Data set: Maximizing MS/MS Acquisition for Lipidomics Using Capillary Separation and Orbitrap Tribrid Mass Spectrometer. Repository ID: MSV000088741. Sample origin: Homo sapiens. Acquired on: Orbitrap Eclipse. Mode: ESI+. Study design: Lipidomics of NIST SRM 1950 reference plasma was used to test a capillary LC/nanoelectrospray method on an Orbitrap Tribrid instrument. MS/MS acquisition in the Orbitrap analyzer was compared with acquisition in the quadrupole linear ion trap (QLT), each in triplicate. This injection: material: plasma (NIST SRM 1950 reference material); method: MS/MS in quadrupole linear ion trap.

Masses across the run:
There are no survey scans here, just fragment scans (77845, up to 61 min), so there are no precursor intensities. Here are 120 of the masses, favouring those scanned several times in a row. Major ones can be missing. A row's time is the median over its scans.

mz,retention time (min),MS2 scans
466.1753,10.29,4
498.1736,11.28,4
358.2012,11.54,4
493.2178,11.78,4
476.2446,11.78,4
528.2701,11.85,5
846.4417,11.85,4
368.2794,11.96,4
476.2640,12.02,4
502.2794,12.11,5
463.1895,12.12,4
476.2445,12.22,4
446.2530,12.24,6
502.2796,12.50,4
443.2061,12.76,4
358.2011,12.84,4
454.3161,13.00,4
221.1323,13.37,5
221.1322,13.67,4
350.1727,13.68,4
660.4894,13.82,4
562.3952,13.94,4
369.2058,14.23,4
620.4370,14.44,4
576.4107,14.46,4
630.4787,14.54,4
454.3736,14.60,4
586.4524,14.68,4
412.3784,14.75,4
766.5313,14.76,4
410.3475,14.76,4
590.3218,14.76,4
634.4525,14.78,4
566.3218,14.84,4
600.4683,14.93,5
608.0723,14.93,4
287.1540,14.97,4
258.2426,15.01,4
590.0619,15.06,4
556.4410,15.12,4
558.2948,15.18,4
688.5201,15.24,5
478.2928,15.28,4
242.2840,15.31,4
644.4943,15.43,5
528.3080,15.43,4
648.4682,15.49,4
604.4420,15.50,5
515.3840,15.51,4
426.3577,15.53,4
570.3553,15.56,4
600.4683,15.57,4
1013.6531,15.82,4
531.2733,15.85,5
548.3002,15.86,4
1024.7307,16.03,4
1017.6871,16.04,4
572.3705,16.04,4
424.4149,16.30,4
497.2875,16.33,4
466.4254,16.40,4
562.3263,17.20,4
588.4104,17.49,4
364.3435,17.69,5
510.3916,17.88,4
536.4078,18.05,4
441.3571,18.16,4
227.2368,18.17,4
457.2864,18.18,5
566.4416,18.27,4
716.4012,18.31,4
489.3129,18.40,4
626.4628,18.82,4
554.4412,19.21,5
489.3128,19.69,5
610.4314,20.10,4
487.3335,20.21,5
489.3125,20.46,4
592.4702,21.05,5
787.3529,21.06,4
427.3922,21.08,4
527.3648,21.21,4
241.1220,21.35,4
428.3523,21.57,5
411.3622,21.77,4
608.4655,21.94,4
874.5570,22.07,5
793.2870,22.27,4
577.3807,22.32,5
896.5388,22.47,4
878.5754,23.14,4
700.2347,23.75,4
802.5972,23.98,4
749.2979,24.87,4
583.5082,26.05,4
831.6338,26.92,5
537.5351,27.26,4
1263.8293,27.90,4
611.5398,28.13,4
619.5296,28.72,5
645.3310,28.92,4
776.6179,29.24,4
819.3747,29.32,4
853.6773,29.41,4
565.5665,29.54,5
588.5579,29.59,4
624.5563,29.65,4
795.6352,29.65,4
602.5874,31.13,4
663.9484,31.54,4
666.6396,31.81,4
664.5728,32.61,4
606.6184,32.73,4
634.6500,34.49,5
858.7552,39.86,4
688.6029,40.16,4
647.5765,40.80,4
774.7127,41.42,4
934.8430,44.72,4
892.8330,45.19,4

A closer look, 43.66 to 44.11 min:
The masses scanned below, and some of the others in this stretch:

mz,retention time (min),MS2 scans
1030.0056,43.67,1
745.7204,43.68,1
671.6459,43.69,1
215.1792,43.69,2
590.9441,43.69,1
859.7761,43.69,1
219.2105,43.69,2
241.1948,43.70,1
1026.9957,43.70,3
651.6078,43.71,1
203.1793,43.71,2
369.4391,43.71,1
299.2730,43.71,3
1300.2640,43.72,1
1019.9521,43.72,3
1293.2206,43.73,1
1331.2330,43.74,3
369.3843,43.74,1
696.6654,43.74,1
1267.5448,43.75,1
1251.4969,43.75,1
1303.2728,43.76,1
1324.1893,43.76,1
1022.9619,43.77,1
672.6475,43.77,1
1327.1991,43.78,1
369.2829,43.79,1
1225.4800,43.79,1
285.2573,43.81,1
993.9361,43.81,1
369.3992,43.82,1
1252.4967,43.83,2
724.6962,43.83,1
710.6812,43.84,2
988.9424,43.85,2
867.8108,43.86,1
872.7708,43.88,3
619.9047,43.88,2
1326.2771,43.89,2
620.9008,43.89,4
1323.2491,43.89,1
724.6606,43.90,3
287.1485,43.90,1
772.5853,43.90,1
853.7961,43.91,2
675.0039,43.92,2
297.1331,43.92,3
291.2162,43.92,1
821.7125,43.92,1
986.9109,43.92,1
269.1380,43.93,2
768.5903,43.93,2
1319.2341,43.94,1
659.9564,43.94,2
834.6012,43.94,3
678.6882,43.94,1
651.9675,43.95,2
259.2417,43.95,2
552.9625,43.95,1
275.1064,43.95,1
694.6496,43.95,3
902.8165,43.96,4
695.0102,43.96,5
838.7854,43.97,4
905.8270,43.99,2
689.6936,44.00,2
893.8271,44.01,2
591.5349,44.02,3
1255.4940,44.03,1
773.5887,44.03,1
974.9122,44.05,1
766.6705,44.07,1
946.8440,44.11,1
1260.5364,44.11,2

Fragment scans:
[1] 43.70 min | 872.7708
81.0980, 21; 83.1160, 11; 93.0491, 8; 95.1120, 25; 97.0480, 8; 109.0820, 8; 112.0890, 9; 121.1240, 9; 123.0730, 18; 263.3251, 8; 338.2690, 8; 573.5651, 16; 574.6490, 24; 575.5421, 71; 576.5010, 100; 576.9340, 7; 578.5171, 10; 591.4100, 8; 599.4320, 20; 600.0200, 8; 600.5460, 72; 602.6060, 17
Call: Tentative composition C55H102NO6+.

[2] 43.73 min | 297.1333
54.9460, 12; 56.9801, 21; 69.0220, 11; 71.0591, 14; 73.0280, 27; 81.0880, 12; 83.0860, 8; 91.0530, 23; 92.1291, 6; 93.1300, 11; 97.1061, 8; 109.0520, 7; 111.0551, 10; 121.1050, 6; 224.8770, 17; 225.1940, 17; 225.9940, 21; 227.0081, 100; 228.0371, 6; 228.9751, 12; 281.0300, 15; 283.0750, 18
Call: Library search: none. No confident formula.

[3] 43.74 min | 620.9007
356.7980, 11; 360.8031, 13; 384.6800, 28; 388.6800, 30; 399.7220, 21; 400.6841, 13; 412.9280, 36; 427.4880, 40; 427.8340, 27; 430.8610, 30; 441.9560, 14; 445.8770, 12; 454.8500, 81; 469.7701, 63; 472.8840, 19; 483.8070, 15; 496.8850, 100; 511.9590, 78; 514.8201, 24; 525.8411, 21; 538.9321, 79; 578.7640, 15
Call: Likely inorganic or metal-containing ion.

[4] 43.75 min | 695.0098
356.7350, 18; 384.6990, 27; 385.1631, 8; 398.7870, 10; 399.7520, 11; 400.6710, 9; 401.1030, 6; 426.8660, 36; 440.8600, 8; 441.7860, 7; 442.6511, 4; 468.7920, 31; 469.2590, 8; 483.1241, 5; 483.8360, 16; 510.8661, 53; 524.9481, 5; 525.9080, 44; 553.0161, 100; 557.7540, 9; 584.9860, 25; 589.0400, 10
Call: Likely inorganic or metal-containing ion.

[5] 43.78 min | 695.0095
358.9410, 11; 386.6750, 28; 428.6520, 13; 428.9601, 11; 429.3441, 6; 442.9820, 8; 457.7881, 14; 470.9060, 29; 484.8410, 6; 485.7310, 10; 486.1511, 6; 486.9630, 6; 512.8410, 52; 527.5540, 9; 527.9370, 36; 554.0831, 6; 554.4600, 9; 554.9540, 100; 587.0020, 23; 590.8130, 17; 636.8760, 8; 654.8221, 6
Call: Likely inorganic or metal-containing ion.

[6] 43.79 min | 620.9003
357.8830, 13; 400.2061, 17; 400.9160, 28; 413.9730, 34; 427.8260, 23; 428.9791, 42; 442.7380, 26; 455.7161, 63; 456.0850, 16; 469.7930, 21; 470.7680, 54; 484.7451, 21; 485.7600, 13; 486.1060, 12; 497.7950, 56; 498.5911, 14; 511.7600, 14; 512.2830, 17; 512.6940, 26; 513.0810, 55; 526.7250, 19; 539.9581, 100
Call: Likely inorganic or metal-containing ion.

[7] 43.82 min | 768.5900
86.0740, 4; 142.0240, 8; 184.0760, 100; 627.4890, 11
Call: The ion is C44H83NO7P+. Class: Glycerophospholipids.
Annotated peaks:
- 184.0760 C12H10NO+

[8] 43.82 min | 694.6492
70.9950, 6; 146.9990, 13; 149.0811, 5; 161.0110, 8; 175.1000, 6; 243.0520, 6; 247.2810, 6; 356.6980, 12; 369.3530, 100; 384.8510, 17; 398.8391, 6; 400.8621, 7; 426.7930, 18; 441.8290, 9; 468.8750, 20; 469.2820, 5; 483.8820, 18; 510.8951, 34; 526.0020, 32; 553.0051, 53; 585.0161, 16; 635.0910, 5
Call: CE 20:2, C47H80O2, [M+NH4]+; cholesteryl ester by its class-specific fragments. The chain is known only by its carbons and double bonds.

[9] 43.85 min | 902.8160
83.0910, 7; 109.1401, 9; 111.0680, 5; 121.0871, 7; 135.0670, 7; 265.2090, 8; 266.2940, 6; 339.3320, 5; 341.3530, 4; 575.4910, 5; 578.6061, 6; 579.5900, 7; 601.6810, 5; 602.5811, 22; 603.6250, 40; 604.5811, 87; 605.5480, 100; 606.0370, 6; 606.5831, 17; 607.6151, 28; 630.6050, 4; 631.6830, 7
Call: Tentative composition C57H108NO6+.

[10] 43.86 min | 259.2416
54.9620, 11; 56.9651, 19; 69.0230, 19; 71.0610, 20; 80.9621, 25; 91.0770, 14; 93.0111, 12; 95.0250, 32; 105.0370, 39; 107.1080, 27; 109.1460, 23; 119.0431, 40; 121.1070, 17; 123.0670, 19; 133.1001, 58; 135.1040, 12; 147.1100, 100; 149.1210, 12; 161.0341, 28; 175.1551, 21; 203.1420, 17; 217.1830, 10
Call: Tentative composition C19H31+. This scan alone may not settle the call. Much of the strong signal is not assigned to this ion.

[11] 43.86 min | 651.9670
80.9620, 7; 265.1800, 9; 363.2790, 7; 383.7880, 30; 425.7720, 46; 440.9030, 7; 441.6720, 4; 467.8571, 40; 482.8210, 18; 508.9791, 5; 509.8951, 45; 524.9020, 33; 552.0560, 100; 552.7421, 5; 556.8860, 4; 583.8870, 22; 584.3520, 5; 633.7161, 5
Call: Likely inorganic or metal-containing ion.

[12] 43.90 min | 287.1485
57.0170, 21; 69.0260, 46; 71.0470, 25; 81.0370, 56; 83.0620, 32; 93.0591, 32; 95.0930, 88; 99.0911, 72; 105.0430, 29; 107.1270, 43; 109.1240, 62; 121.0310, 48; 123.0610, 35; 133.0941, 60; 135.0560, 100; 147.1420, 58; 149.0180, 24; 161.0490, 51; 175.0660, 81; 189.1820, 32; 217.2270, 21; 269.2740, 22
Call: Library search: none. No confident formula.

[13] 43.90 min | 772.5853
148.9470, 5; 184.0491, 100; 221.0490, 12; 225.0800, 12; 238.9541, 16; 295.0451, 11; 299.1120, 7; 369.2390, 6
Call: Tentative composition C43H83NO8P+. Class: Glycerophospholipids.
Annotated peaks:
- 369.2390 C17H38O6P+

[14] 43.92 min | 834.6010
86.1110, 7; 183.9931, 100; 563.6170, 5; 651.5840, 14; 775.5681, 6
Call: Tentative composition C48H85NO8P+. This scan alone may not settle the call.

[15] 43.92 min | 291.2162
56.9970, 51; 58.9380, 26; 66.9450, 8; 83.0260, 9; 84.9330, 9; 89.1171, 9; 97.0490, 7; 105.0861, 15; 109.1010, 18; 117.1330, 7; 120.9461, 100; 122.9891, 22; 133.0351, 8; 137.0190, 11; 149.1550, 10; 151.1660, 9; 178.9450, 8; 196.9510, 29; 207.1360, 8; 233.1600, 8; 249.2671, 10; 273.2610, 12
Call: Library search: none. No confident formula.

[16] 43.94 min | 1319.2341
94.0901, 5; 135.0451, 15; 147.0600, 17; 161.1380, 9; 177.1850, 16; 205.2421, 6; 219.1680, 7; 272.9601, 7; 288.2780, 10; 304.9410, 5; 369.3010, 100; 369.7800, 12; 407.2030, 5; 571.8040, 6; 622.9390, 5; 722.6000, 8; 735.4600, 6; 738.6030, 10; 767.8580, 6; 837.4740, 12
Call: A weak lead: CE 18:1, C45H78O2, [2M+NH4]+. This ion alone may not settle the call.
Annotated peaks:
- 369.3010 C25H39NO+•

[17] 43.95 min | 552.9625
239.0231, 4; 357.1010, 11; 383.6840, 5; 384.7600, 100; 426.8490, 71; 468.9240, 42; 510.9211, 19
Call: Likely inorganic or metal-containing ion.

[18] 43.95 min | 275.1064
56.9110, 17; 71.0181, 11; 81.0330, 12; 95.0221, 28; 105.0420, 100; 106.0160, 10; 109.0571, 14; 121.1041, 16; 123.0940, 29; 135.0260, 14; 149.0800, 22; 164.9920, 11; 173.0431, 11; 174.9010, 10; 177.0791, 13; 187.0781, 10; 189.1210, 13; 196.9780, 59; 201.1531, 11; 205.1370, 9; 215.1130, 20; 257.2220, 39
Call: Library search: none. No confident formula.

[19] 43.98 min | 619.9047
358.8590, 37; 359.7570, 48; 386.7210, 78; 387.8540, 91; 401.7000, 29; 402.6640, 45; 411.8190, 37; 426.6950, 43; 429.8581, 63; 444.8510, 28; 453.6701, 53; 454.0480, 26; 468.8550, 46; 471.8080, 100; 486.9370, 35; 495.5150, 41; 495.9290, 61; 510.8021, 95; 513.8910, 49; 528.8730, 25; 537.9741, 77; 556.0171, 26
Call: Likely inorganic or metal-containing ion.

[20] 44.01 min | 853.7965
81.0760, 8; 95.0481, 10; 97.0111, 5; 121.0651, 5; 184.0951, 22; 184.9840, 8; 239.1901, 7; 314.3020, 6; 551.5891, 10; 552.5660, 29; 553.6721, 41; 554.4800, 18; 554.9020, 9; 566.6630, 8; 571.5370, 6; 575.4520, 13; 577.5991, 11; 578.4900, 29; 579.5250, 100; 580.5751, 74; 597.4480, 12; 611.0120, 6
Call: Tentative composition C52H105N2O6+. This ion alone may not settle the call.

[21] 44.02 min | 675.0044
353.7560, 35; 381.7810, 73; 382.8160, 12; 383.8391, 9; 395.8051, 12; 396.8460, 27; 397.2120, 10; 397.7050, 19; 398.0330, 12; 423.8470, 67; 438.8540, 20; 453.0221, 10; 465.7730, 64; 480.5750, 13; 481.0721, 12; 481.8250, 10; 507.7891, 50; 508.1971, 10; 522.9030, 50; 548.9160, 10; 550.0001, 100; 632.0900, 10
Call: Likely inorganic or metal-containing ion.

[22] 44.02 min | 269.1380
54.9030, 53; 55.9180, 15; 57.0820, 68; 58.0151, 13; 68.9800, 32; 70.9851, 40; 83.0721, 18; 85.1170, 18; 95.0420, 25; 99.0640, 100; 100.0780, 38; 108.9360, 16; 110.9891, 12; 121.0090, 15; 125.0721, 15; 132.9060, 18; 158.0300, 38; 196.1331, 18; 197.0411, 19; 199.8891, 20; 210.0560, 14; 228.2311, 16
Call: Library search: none. No confident formula.

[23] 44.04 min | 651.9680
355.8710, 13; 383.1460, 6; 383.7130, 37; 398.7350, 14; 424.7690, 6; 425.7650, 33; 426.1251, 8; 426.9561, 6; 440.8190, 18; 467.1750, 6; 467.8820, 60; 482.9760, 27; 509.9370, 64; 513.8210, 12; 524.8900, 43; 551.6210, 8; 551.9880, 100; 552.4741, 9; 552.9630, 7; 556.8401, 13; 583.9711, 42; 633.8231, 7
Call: Likely inorganic or metal-containing ion.

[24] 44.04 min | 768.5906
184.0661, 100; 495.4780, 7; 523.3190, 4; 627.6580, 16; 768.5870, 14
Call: Tentative composition C44H83NO7P+.

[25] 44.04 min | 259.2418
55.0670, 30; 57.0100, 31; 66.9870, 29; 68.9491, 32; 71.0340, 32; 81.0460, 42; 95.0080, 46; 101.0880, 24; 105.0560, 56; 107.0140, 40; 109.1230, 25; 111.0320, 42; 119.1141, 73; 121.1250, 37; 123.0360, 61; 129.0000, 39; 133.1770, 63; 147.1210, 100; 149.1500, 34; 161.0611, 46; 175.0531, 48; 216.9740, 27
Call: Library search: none. No confident formula.

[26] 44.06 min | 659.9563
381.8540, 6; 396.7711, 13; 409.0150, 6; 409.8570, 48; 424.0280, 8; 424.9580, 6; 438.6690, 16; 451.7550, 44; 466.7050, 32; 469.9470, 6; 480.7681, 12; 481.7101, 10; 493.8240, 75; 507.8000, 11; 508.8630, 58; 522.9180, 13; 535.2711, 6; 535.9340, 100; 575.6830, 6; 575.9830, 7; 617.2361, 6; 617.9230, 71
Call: Likely inorganic or metal-containing ion.

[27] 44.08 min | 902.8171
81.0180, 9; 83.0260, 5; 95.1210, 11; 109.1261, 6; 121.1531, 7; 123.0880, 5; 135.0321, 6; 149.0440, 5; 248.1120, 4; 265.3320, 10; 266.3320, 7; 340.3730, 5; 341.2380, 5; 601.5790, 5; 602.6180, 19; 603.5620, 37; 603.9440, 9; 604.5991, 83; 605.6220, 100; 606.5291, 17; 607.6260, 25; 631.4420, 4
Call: The ion is C57H108NO6+. Class: Glycerolipids.
Annotated peaks:
- 149.0440 C5H9O5+
- 248.1120 C10H18NO6+
- 604.5991 C40H78NO2+
- 605.6220 C41H81O2+

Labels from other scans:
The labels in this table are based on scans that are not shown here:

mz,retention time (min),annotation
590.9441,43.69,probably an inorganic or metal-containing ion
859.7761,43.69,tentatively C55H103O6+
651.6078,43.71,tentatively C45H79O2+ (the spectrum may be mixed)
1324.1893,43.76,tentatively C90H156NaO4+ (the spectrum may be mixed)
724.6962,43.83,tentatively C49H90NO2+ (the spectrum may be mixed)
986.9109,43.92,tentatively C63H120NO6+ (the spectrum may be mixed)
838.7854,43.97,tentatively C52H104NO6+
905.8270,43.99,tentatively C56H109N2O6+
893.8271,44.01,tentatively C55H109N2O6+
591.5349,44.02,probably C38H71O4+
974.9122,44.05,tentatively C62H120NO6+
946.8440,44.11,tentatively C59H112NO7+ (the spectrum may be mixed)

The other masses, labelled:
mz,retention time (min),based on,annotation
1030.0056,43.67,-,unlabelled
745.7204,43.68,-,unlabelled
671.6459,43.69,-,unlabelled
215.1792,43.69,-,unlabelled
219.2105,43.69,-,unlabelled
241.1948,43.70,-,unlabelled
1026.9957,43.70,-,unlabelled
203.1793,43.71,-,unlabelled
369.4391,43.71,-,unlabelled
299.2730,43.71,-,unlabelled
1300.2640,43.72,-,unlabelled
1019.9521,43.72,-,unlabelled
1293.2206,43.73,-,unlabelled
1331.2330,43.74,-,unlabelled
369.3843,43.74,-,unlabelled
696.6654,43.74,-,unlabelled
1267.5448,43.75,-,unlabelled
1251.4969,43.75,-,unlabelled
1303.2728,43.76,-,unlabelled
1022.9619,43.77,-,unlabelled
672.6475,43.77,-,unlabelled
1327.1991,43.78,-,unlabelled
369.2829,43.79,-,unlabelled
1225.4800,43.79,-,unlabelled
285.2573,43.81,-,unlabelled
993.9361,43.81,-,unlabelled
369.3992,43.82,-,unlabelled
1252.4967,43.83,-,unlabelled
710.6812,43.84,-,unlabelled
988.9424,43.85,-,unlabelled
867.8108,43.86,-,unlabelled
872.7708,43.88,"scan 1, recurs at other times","tentatively C55H102NO6+ (perhaps background, or a peak's tail)"
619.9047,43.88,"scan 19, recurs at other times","probably an inorganic or metal-containing ion (perhaps background, or a peak's tail)"
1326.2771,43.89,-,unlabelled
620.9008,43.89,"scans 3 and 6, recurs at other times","probably an inorganic or metal-containing ion (perhaps background, or a peak's tail)"
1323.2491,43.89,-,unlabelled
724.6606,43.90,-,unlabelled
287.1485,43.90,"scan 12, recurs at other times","unlabelled (perhaps background, or a peak's tail)"
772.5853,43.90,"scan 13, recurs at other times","tentatively C43H83NO8P+ (perhaps background, or a peak's tail)"
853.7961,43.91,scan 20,tentatively C52H105N2O6+
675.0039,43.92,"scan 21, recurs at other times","probably an inorganic or metal-containing ion (perhaps background, or a peak's tail)"
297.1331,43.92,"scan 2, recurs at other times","unlabelled (perhaps background, or a peak's tail)"
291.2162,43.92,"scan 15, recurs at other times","unlabelled (perhaps background, or a peak's tail)"
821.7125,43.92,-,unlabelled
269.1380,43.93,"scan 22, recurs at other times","unlabelled (perhaps background, or a peak's tail)"
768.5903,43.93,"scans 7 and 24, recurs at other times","C44H83NO7P+ (perhaps background, or a peak's tail)"
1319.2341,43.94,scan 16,"tentatively CE 18:1, C45H78O2 [2M+NH4]+"
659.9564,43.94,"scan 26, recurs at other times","probably an inorganic or metal-containing ion (perhaps background, or a peak's tail)"
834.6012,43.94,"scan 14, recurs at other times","tentatively C48H85NO8P+ (perhaps background, or a peak's tail)"
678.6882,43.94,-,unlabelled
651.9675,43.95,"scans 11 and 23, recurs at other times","probably an inorganic or metal-containing ion (perhaps background, or a peak's tail)"
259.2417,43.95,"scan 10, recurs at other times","tentatively C19H31+ (the spectrum may be mixed) (perhaps background, or a peak's tail)"
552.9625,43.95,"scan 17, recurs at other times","probably an inorganic or metal-containing ion (perhaps background, or a peak's tail)"
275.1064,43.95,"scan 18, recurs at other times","unlabelled (perhaps background, or a peak's tail)"
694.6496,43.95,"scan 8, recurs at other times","CE 20:2, C47H80O2 [M+NH4]+ (perhaps background, or a peak's tail)"
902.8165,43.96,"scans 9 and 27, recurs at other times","tentatively C57H108NO6+ (perhaps background, or a peak's tail)"
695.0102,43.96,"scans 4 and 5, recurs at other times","probably an inorganic or metal-containing ion (perhaps background, or a peak's tail)"
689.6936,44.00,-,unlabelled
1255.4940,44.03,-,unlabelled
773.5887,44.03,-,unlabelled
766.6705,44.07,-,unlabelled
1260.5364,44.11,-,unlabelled